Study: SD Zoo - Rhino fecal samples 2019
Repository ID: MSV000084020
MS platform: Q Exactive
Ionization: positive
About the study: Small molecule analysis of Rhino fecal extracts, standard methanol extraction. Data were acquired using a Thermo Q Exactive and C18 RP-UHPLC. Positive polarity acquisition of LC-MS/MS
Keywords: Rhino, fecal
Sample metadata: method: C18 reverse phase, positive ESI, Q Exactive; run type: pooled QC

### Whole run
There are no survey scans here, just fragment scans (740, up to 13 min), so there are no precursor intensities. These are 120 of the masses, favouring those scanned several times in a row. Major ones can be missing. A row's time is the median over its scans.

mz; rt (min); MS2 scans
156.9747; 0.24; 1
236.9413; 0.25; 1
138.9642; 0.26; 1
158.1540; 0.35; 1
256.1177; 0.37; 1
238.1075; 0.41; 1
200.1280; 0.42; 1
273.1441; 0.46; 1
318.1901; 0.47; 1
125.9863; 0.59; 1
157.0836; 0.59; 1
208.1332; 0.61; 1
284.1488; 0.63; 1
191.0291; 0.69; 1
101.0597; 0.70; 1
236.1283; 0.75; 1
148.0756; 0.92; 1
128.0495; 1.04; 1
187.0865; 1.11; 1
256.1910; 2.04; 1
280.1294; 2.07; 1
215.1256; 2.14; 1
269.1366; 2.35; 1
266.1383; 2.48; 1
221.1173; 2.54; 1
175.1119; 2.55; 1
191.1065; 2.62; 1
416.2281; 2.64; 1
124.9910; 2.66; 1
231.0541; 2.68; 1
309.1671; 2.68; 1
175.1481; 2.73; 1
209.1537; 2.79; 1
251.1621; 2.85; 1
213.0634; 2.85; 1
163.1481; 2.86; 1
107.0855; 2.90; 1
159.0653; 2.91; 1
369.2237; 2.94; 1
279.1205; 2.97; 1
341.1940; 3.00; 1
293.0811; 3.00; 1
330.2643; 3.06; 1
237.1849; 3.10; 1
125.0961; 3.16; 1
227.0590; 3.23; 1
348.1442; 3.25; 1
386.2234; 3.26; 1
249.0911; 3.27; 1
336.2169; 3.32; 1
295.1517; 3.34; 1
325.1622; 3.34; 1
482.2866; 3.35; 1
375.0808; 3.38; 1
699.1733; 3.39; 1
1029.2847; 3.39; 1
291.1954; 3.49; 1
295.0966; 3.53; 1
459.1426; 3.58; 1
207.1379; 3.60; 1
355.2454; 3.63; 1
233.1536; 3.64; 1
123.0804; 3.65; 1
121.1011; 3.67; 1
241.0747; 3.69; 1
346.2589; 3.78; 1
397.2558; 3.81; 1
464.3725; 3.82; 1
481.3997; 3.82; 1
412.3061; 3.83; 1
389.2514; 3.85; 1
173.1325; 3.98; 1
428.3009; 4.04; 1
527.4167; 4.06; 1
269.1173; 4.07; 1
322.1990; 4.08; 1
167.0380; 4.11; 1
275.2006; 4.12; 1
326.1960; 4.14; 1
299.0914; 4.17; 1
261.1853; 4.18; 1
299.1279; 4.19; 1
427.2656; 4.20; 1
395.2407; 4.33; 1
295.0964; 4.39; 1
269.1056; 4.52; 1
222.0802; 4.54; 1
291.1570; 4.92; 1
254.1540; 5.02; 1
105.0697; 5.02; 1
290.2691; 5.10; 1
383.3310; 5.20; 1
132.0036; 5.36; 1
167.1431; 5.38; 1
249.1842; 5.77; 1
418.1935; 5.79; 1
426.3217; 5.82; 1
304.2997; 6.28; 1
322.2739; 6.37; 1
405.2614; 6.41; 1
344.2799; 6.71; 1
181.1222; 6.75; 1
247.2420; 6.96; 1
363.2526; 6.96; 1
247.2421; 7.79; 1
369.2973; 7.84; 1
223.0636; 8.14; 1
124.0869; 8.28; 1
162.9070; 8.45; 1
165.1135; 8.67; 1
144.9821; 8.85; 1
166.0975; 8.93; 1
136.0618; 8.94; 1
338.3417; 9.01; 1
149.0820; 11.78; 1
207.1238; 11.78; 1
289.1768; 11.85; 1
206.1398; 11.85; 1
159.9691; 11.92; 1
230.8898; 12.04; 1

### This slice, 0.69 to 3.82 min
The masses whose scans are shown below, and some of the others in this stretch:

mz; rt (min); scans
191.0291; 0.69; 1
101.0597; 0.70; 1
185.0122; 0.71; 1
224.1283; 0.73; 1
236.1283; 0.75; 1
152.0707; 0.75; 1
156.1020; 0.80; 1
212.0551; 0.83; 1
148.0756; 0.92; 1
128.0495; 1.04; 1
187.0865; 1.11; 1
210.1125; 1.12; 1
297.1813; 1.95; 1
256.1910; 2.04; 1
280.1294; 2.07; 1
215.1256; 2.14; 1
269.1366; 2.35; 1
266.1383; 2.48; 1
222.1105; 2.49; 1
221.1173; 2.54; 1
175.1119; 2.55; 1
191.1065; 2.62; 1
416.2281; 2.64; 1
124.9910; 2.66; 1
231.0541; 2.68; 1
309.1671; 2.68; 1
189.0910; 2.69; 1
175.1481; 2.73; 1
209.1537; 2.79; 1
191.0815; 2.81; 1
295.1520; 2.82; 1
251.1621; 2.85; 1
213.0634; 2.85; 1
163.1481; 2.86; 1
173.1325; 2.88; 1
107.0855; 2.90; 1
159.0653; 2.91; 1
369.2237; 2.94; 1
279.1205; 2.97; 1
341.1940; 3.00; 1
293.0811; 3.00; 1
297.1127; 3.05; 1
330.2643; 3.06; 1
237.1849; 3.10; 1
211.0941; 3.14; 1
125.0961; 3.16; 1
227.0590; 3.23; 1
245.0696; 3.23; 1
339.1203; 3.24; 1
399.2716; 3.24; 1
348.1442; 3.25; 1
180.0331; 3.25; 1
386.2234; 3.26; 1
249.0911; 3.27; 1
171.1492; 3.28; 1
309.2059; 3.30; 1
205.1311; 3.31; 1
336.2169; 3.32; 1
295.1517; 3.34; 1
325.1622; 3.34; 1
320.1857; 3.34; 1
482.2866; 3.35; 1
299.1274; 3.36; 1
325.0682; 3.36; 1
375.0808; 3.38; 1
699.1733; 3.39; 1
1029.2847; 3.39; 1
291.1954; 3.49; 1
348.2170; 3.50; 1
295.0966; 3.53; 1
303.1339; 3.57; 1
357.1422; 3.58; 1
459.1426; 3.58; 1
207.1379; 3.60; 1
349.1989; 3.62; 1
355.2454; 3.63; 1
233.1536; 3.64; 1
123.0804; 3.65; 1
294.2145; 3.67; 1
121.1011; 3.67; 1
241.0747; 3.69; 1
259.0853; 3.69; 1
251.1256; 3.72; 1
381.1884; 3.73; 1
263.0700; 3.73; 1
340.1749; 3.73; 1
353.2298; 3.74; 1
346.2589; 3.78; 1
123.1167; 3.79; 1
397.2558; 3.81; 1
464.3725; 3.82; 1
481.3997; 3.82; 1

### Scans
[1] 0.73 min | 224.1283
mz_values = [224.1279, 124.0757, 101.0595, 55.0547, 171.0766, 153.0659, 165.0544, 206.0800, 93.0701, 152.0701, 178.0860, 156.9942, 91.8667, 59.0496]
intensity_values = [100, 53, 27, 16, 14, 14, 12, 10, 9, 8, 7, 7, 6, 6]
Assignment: Ion formula C12H18NO3+; adduct and structure open. Estimated probability 0.99.
Peak assignments: 55.0547: C4H7+; 59.0496: C3H7O+; 93.0701: C7H9+; 101.0595: C5H9O2+; 124.0757: C7H10NO+; 152.0701: C8H10NO2+; 165.0544: C9H9O3+; 178.0860: C10H12NO2+; 224.1279: C12H18NO3+ precursor

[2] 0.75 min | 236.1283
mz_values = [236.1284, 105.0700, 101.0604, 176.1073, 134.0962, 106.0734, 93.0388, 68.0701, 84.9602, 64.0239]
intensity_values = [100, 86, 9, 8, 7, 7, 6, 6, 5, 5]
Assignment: Ion formula C13H18NO3+; adduct and structure open. Estimated probability 0.99.
Peak assignments: 101.0604: C5H9O2+; 105.0700: C8H9+; 134.0962: C9H12N+; 176.1073: C11H14NO+; 236.1284: C13H18NO3+ precursor

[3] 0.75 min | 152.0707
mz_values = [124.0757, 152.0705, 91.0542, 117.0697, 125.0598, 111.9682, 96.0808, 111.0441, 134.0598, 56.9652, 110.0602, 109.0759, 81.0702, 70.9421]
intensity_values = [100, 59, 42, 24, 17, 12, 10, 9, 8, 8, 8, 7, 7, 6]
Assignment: Ion formula C8H10NO2+; adduct and structure open. Estimated probability 0.95.
Peak assignments: 81.0702: C6H9+; 91.0542: C7H7+; 96.0808: C6H10N+; 110.0602: C6H8NO+; 111.0441: C6H7O2+; 124.0757: C7H10NO+; 125.0598: C7H9O2+; 134.0598: C8H8NO+; 152.0705: C8H10NO2+ precursor

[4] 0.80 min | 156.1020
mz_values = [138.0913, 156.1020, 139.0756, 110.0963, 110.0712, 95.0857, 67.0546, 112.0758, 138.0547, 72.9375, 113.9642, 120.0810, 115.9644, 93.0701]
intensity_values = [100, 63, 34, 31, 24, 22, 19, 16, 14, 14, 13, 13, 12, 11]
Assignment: Ion formula C8H14NO2+; adduct and structure open. Estimated probability 0.99.
Peak assignments: 67.0546: C5H7+; 93.0701: C7H9+; 95.0857: C7H11+; 110.0963: C7H12N+; 112.0758: C6H10NO+; 120.0810: C8H10N+; 138.0913: C8H12NO+; 139.0756: C8H11O2+; 156.1020: C8H14NO2+ precursor

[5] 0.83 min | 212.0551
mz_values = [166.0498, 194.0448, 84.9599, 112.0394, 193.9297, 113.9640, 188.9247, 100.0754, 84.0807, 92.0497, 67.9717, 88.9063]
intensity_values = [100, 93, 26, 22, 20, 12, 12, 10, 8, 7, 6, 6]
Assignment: Likely formula C9H9NO5 ([M+H]+, ion C9H10NO5+). Estimated probability 0.98.
Peak assignments: 92.0497: C6H6N+; 112.0394: C5H6NO2+; 166.0498: C8H8NO3+; 194.0448: C9H8NO4+
Chance of each structure for C9H9NO5 [M+H]+: DIMBOA, COc1ccc2c(c1)OC(O)C(=O)N2O 35%; 4-(3,5-dihydroxy-2-pyridinyl)-4-oxobutanoic acid, O=C(O)CCC(=O)c1ncc(O)cc1O 4%; O=C(O)CNc1cc(C(=O)O)ccc1O (in silico) 3%; not listed 58%

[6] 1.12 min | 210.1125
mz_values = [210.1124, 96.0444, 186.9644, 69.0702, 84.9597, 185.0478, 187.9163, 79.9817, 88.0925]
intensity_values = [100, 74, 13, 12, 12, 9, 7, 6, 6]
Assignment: Ion formula C11H16NO3+; adduct and structure open. Estimated probability 1.00.
Peak assignments: 69.0702: C5H9+; 96.0444: C5H6NO+; 210.1124: C11H16NO3+ precursor
Chance of each structure for C11H15NO3 [M+H]+: 6-(4-oxo-1-pyridinyl)hexanoic acid, O=C(O)CCCCCn1ccc(=O)cc1 43%; 6-pyridin-3-yloxyhexanoic acid, O=C(O)CCCCCOc1cccnc1 9%; not listed 48%

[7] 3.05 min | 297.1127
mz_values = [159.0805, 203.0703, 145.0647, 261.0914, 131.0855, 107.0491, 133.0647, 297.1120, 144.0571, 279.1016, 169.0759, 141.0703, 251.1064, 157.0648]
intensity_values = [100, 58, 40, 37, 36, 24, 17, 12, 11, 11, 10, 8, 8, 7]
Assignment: Ion formula C18H17O4+; adduct and structure open. Estimated probability 1.00.
Peak assignments: 107.0491: C7H7O+; 131.0855: C10H11+; 133.0647: C9H9O+; 141.0703: C11H9+; 144.0571: C10H8O+•; 145.0647: C10H9O+; 157.0648: C11H9O+; 159.0805: C11H11O+; 203.0703: C12H11O3+; 251.1064: C17H15O2+; 261.0914: C18H13O2+; 279.1016: C18H15O3+; 297.1120: C18H17O4+ precursor

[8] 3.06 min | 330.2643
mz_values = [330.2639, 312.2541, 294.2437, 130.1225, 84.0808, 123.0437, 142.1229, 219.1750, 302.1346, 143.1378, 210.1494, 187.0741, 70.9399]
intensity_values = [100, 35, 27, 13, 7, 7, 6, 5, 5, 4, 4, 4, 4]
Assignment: Ion formula C18H36NO4+; adduct and structure open. Estimated probability 1.00.
Peak assignments: 84.0808: C5H10N+; 123.0437: C7H7O2+; 130.1225: C7H16NO+; 142.1229: C8H16NO+; 219.1750: C15H23O+; 294.2437: C18H32NO2+; 312.2541: C18H34NO3+; 330.2639: C18H36NO4+ precursor

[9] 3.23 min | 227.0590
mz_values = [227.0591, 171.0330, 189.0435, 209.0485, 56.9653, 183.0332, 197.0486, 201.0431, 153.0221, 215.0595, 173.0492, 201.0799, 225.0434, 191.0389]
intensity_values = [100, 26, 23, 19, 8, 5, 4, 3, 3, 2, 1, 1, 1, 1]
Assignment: Reads as metal adduct ion. Estimated probability 0.97.

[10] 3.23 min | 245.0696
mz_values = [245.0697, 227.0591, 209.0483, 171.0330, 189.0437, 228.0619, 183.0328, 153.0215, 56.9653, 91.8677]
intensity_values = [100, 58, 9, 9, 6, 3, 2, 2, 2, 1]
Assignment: Reads as metal adduct ion. Estimated probability 0.92.

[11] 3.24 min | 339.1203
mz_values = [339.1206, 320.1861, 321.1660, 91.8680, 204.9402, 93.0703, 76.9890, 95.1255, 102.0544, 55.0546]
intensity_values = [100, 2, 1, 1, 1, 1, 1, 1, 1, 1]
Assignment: Ion formula probably C18H20NaO5+. A better scan would help confirm this.

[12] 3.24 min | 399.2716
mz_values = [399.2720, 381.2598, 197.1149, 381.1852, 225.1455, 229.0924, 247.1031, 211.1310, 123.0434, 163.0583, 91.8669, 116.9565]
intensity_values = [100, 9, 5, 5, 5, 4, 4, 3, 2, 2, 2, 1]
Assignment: Likely formula C20H40O6 ([M+Na]+, ion C20H40NaO6+).

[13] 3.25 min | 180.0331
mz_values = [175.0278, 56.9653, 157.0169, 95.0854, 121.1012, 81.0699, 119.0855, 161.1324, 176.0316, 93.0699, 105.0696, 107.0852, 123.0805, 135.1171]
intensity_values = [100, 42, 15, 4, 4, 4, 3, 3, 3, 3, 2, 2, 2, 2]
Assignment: Probably not a sample metabolite as such: calcium adduct ion, CaC7H10NO2+. Estimated probability 0.60.

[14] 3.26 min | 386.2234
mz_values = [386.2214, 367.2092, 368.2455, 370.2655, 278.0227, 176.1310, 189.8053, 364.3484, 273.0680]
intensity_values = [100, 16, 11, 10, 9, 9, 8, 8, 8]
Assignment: Ion formula probably C25H28N3O+. A better scan would help confirm this.

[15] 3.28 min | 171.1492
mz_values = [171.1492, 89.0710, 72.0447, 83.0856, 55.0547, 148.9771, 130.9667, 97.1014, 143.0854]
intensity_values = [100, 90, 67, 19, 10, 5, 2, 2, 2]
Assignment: Likely formula C9H18N2O ([M+H]+, ion C9H19N2O+). Estimated probability 0.90.
Peak assignments: 55.0547: C4H7+; 72.0447: C3H6NO+; 83.0856: C6H11+; 89.0710: C3H9N2O+; 171.1492: C9H19N2O+ precursor
Chance of each structure for C9H18N2O [M+H]+: 3-Cyclohexyl-1,1-dimethylurea, CN(C)C(=O)NC1CCCCC1 28%; not listed 72%

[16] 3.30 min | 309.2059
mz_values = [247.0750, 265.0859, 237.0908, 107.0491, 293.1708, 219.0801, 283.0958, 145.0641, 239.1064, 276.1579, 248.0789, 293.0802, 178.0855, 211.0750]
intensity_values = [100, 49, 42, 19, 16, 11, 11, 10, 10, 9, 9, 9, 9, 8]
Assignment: Ion formula C18H29O4+; adduct and structure open. A better scan would help confirm this. Some main peaks are unassigned, so the spectrum may be mixed.

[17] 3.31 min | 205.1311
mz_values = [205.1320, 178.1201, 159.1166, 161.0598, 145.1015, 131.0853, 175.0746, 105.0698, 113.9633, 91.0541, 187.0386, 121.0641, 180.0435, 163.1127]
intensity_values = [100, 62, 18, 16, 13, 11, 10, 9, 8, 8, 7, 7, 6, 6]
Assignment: Ion formula probably C10H18N2NaO+. A better scan would help confirm this. Estimated probability 0.84.
Peak assignments: 91.0541: C7H7+; 105.0698: C8H9+; 121.0641: C8H9O+; 131.0853: C10H11+; 178.1201: C9H17NNaO+; 205.1320: C10H18N2NaO+ precursor

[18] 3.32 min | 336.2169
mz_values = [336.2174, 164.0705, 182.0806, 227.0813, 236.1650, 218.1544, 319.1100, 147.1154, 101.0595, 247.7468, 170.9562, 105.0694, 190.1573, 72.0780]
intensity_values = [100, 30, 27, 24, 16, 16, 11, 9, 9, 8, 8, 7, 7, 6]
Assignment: Ion formula probably C19H30NO4+. Estimated probability 0.79.
Peak assignments: 101.0595: C5H9O2+; 105.0694: C8H9+; 164.0705: C9H10NO2+; 182.0806: C9H12NO3+; 218.1544: C14H20NO+; 236.1650: C14H22NO2+; 336.2174: C19H30NO4+ precursor

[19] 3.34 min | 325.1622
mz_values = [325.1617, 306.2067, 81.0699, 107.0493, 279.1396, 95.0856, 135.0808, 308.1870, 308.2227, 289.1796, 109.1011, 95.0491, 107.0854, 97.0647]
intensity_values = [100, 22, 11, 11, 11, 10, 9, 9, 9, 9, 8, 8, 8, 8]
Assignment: Ion formula probably C15H26NaO6+. A better scan would help confirm this. Estimated probability 0.78.
Peak assignments: 81.0699: C6H9+; 95.0491: C6H7O+; 95.0856: C7H11+; 97.0647: C6H9O+; 107.0493: C7H7O+; 107.0854: C8H11+; 109.1011: C8H13+; 135.0808: C9H11O+; 325.1617: C15H26NaO6+ precursor

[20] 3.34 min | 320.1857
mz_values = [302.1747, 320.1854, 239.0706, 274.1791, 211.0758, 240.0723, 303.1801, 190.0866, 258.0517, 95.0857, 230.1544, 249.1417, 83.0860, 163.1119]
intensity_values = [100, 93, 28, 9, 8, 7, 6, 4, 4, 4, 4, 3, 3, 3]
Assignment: Likely formula C18H25NO4 ([M+H]+, ion C18H26NO4+). Estimated probability 0.73.
Peak assignments: 190.0866: C11H12NO2+; 302.1747: C18H24NO3+; 320.1854: C18H26NO4+ precursor

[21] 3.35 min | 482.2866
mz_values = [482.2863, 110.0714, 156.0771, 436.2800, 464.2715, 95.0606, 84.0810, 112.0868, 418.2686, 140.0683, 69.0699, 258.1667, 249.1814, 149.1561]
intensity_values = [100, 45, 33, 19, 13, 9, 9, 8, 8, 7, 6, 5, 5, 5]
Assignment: Likely formula C24H39N3O7 ([M+H]+, ion C24H40N3O7+). Estimated probability 0.85. Likely class: Carboxylic acids and derivatives.
Peak assignments: 69.0699: C5H9+; 84.0810: C5H10N+; 95.0606: C5H7N2+; 110.0714: C5H8N3+; 112.0868: C5H10N3+; 156.0771: C6H10N3O2+; 249.1814: C11H25N2O4+; 436.2800: C23H38N3O5+; 482.2863: C24H40N3O7+ precursor

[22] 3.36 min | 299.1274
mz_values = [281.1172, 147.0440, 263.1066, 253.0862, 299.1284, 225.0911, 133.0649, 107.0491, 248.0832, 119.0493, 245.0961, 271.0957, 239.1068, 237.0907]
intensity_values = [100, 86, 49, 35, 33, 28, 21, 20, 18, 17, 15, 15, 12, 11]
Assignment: [M+H]+ of C18H18O4, probably Enterolactone, O=C1OCC(Cc2cccc(O)c2)C1Cc1cccc(O)c1. Estimated probability 0.73.
Peak assignments: 107.0491: C7H7O+ from *Cc1cccc(O)c1; 119.0493: C8H7O+; 133.0649: C9H9O+; 147.0440: C9H7O2+; 225.0911: C15H13O2+; 237.0907: C16H13O2+; 239.1068: C16H15O2+; 245.0961: C18H13O+; 248.0832: C17H12O2+•; 253.0862: C16H13O3+; 263.1066: C18H15O2+; 271.0957: C16H15O4+; 281.1172: C18H17O3+; 299.1284: C18H19O4+ precursor
Chance of each structure for C18H18O4 [M+H]+: Enterolactone, O=C1OCC(Cc2cccc(O)c2)C1Cc1cccc(O)c1 73%; not listed 27%

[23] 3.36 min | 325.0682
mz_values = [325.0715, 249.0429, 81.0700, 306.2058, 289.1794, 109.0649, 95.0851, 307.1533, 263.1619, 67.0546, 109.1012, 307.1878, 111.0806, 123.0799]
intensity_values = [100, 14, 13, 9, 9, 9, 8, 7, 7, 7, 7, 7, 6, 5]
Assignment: Small ions: 111.0806 C7H11O+, 109.1012 C8H13+, 109.0649 C7H9O+, 95.0851 C7H11+, 81.0700 C6H9+, 67.0546 C5H7+. No confident formula. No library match.

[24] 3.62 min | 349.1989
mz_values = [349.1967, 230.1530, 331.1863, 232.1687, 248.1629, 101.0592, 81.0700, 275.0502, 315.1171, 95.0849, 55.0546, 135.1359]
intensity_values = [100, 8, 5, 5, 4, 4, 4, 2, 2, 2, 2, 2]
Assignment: Ion formula C18H30NaO5+; adduct and structure open. This ion alone may not settle the call.

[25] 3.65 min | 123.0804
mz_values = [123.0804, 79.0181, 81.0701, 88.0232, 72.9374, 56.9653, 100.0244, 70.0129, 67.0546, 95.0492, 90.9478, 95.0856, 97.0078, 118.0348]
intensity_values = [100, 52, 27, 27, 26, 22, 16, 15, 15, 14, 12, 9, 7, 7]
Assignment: Likely formula C8H10O ([M+H]+, ion C8H11O+).

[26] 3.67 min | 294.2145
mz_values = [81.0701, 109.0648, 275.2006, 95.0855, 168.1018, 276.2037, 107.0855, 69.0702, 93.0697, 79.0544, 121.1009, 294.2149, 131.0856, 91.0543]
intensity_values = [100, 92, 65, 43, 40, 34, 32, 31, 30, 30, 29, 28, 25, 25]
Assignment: Ion formula C18H29O3+; adduct and structure open. The selected precursor is its M+1 isotope peak. Estimated probability 0.96.

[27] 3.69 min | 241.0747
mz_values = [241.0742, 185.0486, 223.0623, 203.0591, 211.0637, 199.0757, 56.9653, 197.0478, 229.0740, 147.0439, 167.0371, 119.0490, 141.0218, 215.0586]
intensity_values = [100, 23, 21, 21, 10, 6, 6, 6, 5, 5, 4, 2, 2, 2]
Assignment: Losses from the precursor: CH2O to 211.0637. No confident formula. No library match.

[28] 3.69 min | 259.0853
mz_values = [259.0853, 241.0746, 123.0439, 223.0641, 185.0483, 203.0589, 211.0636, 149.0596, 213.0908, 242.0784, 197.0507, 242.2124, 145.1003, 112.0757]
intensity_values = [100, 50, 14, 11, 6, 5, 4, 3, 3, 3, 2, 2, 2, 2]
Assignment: Reads as metal adduct ion. Estimated probability 0.90.

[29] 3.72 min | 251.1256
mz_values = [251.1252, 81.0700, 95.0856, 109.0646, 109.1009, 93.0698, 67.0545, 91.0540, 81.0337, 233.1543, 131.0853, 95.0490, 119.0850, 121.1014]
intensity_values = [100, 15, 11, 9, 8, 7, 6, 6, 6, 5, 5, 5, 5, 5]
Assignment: Likely formula C12H20O4 ([M+Na]+, ion C12H20NaO4+). Estimated probability 0.75.
Peak assignments: 67.0545: C5H7+; 81.0337: C5H5O+; 81.0700: C6H9+; 91.0540: C7H7+; 93.0698: C7H9+; 95.0490: C6H7O+; 95.0856: C7H11+; 109.0646: C7H9O+; 109.1009: C8H13+; 119.0850: C9H11+; 121.1014: C9H13+; 131.0853: C10H11+; 251.1252: C12H20NaO4+ precursor

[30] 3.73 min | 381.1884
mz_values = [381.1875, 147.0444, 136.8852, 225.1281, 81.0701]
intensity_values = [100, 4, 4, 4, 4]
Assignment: Ion formula probably C18H30NaO7+. A better scan would help confirm this. Estimated probability 0.89.
Peak assignments: 81.0701: C6H9+; 147.0444: C9H7O2+; 225.1281: C16H17O+; 381.1875: C18H30NaO7+ precursor

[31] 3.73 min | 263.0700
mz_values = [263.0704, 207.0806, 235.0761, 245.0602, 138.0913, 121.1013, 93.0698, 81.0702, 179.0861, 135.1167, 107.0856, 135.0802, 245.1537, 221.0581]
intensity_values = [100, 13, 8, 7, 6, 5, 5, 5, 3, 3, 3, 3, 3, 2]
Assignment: Ion formula probably C17H11O3+. A better scan would help confirm this.

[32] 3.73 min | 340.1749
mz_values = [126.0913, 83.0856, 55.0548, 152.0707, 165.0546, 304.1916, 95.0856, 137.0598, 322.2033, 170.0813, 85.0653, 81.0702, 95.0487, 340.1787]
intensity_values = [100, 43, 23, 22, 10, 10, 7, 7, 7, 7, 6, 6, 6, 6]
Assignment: Ion formula probably C17H26NO6+. Estimated probability 0.86.
Peak assignments: 55.0548: C4H7+; 81.0702: C6H9+; 83.0856: C6H11+; 85.0653: C5H9O+; 95.0487: C6H7O+; 95.0856: C7H11+; 126.0913: C7H12NO+; 137.0598: C8H9O2+; 152.0707: C8H10NO2+; 165.0546: C9H9O3+; 170.0813: C8H12NO3+; 340.1787: C17H26NO6+ precursor

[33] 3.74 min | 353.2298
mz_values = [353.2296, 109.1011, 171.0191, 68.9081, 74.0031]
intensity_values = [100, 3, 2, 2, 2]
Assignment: Ion formula probably C18H34NaO5+. A better scan would help confirm this.

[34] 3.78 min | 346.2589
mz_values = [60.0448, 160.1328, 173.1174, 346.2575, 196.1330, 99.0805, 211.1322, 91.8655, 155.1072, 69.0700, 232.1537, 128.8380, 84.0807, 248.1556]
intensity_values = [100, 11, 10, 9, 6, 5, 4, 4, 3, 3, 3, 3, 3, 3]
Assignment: Ion formula probably C18H36NO5+. A better scan would help confirm this. Estimated probability 0.75.
Peak assignments: 60.0448: C2H6NO+; 99.0805: C6H11O+; 160.1328: C8H18NO2+; 173.1174: C9H17O3+; 346.2575: C18H36NO5+ precursor

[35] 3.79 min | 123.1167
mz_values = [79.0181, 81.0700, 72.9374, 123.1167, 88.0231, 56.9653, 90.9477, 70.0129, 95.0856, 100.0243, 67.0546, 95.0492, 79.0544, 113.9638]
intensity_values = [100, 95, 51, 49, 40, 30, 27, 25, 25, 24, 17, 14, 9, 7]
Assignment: Ion formula C9H15+; adduct and structure open.

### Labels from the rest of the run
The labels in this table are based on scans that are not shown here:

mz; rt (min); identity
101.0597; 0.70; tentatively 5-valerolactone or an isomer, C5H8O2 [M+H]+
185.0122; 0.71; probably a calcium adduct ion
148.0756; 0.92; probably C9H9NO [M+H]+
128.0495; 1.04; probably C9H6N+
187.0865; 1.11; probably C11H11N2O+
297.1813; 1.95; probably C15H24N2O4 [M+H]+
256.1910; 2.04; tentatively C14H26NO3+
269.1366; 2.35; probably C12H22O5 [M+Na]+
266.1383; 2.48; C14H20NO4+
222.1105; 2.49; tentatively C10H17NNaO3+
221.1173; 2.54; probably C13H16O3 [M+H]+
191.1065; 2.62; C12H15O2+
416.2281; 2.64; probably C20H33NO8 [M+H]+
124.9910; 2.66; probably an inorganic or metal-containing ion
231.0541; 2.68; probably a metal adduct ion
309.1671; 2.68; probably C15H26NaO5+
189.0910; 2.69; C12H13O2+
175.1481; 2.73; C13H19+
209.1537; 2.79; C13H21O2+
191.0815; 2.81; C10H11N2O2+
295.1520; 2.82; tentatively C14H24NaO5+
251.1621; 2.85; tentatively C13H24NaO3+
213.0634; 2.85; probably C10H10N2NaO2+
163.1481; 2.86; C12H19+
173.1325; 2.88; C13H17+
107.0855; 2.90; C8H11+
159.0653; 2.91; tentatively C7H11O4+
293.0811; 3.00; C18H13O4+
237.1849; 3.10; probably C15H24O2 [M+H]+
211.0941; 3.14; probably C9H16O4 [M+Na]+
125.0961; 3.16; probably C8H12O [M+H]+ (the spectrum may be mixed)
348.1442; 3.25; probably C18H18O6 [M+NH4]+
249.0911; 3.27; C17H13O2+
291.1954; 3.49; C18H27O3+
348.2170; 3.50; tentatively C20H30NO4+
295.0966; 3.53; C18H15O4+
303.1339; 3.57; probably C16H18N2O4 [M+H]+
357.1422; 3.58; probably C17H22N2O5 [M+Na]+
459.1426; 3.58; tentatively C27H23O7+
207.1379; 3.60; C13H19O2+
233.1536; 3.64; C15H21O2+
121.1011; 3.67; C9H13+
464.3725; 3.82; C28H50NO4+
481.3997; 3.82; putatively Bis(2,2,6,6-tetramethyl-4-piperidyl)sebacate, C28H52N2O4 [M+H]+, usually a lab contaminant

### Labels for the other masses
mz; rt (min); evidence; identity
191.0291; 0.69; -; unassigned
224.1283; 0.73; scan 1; C12H18NO3+
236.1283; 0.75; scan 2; C13H18NO3+
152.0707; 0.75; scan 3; C8H10NO2+
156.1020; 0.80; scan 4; C8H14NO2+
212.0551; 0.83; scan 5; probably C9H9NO5 [M+H]+
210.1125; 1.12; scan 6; C11H16NO3+
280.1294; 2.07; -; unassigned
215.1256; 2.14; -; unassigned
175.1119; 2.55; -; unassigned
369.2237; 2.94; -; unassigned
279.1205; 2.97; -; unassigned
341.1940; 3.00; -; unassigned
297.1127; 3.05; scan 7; C18H17O4+
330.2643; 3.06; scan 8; C18H36NO4+
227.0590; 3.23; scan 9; probably a metal adduct ion
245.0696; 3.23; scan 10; probably a metal adduct ion
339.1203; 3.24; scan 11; tentatively C18H20NaO5+
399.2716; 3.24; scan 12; probably C20H40O6 [M+Na]+
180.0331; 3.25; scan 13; probably a calcium adduct ion
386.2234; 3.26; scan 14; tentatively C25H28N3O+
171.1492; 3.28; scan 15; probably C9H18N2O [M+H]+
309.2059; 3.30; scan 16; probably C18H29O4+ (the spectrum may be mixed)
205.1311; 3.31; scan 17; tentatively C10H18N2NaO+
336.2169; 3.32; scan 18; tentatively C19H30NO4+
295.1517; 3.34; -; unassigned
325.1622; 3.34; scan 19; tentatively C15H26NaO6+
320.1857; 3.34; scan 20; probably C18H25NO4 [M+H]+
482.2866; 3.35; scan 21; probably C24H39N3O7 [M+H]+
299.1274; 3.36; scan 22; likely Enterolactone, C18H18O4 [M+H]+
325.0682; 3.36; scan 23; unassigned
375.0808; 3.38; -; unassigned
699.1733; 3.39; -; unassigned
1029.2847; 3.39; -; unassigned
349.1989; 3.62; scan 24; probably C18H30NaO5+
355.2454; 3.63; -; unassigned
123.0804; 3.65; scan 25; probably C8H10O [M+H]+
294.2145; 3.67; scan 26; perhaps an isotope peak of C18H29O3+
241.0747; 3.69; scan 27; unassigned
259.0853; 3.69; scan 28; probably a metal adduct ion
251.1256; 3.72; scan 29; probably C12H20O4 [M+Na]+
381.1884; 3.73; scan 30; tentatively C18H30NaO7+
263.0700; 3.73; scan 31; tentatively C17H11O3+
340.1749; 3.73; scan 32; tentatively C17H26NO6+
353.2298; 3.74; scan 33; tentatively C18H34NaO5+
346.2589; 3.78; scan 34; tentatively C18H36NO5+
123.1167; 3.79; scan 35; probably C9H15+
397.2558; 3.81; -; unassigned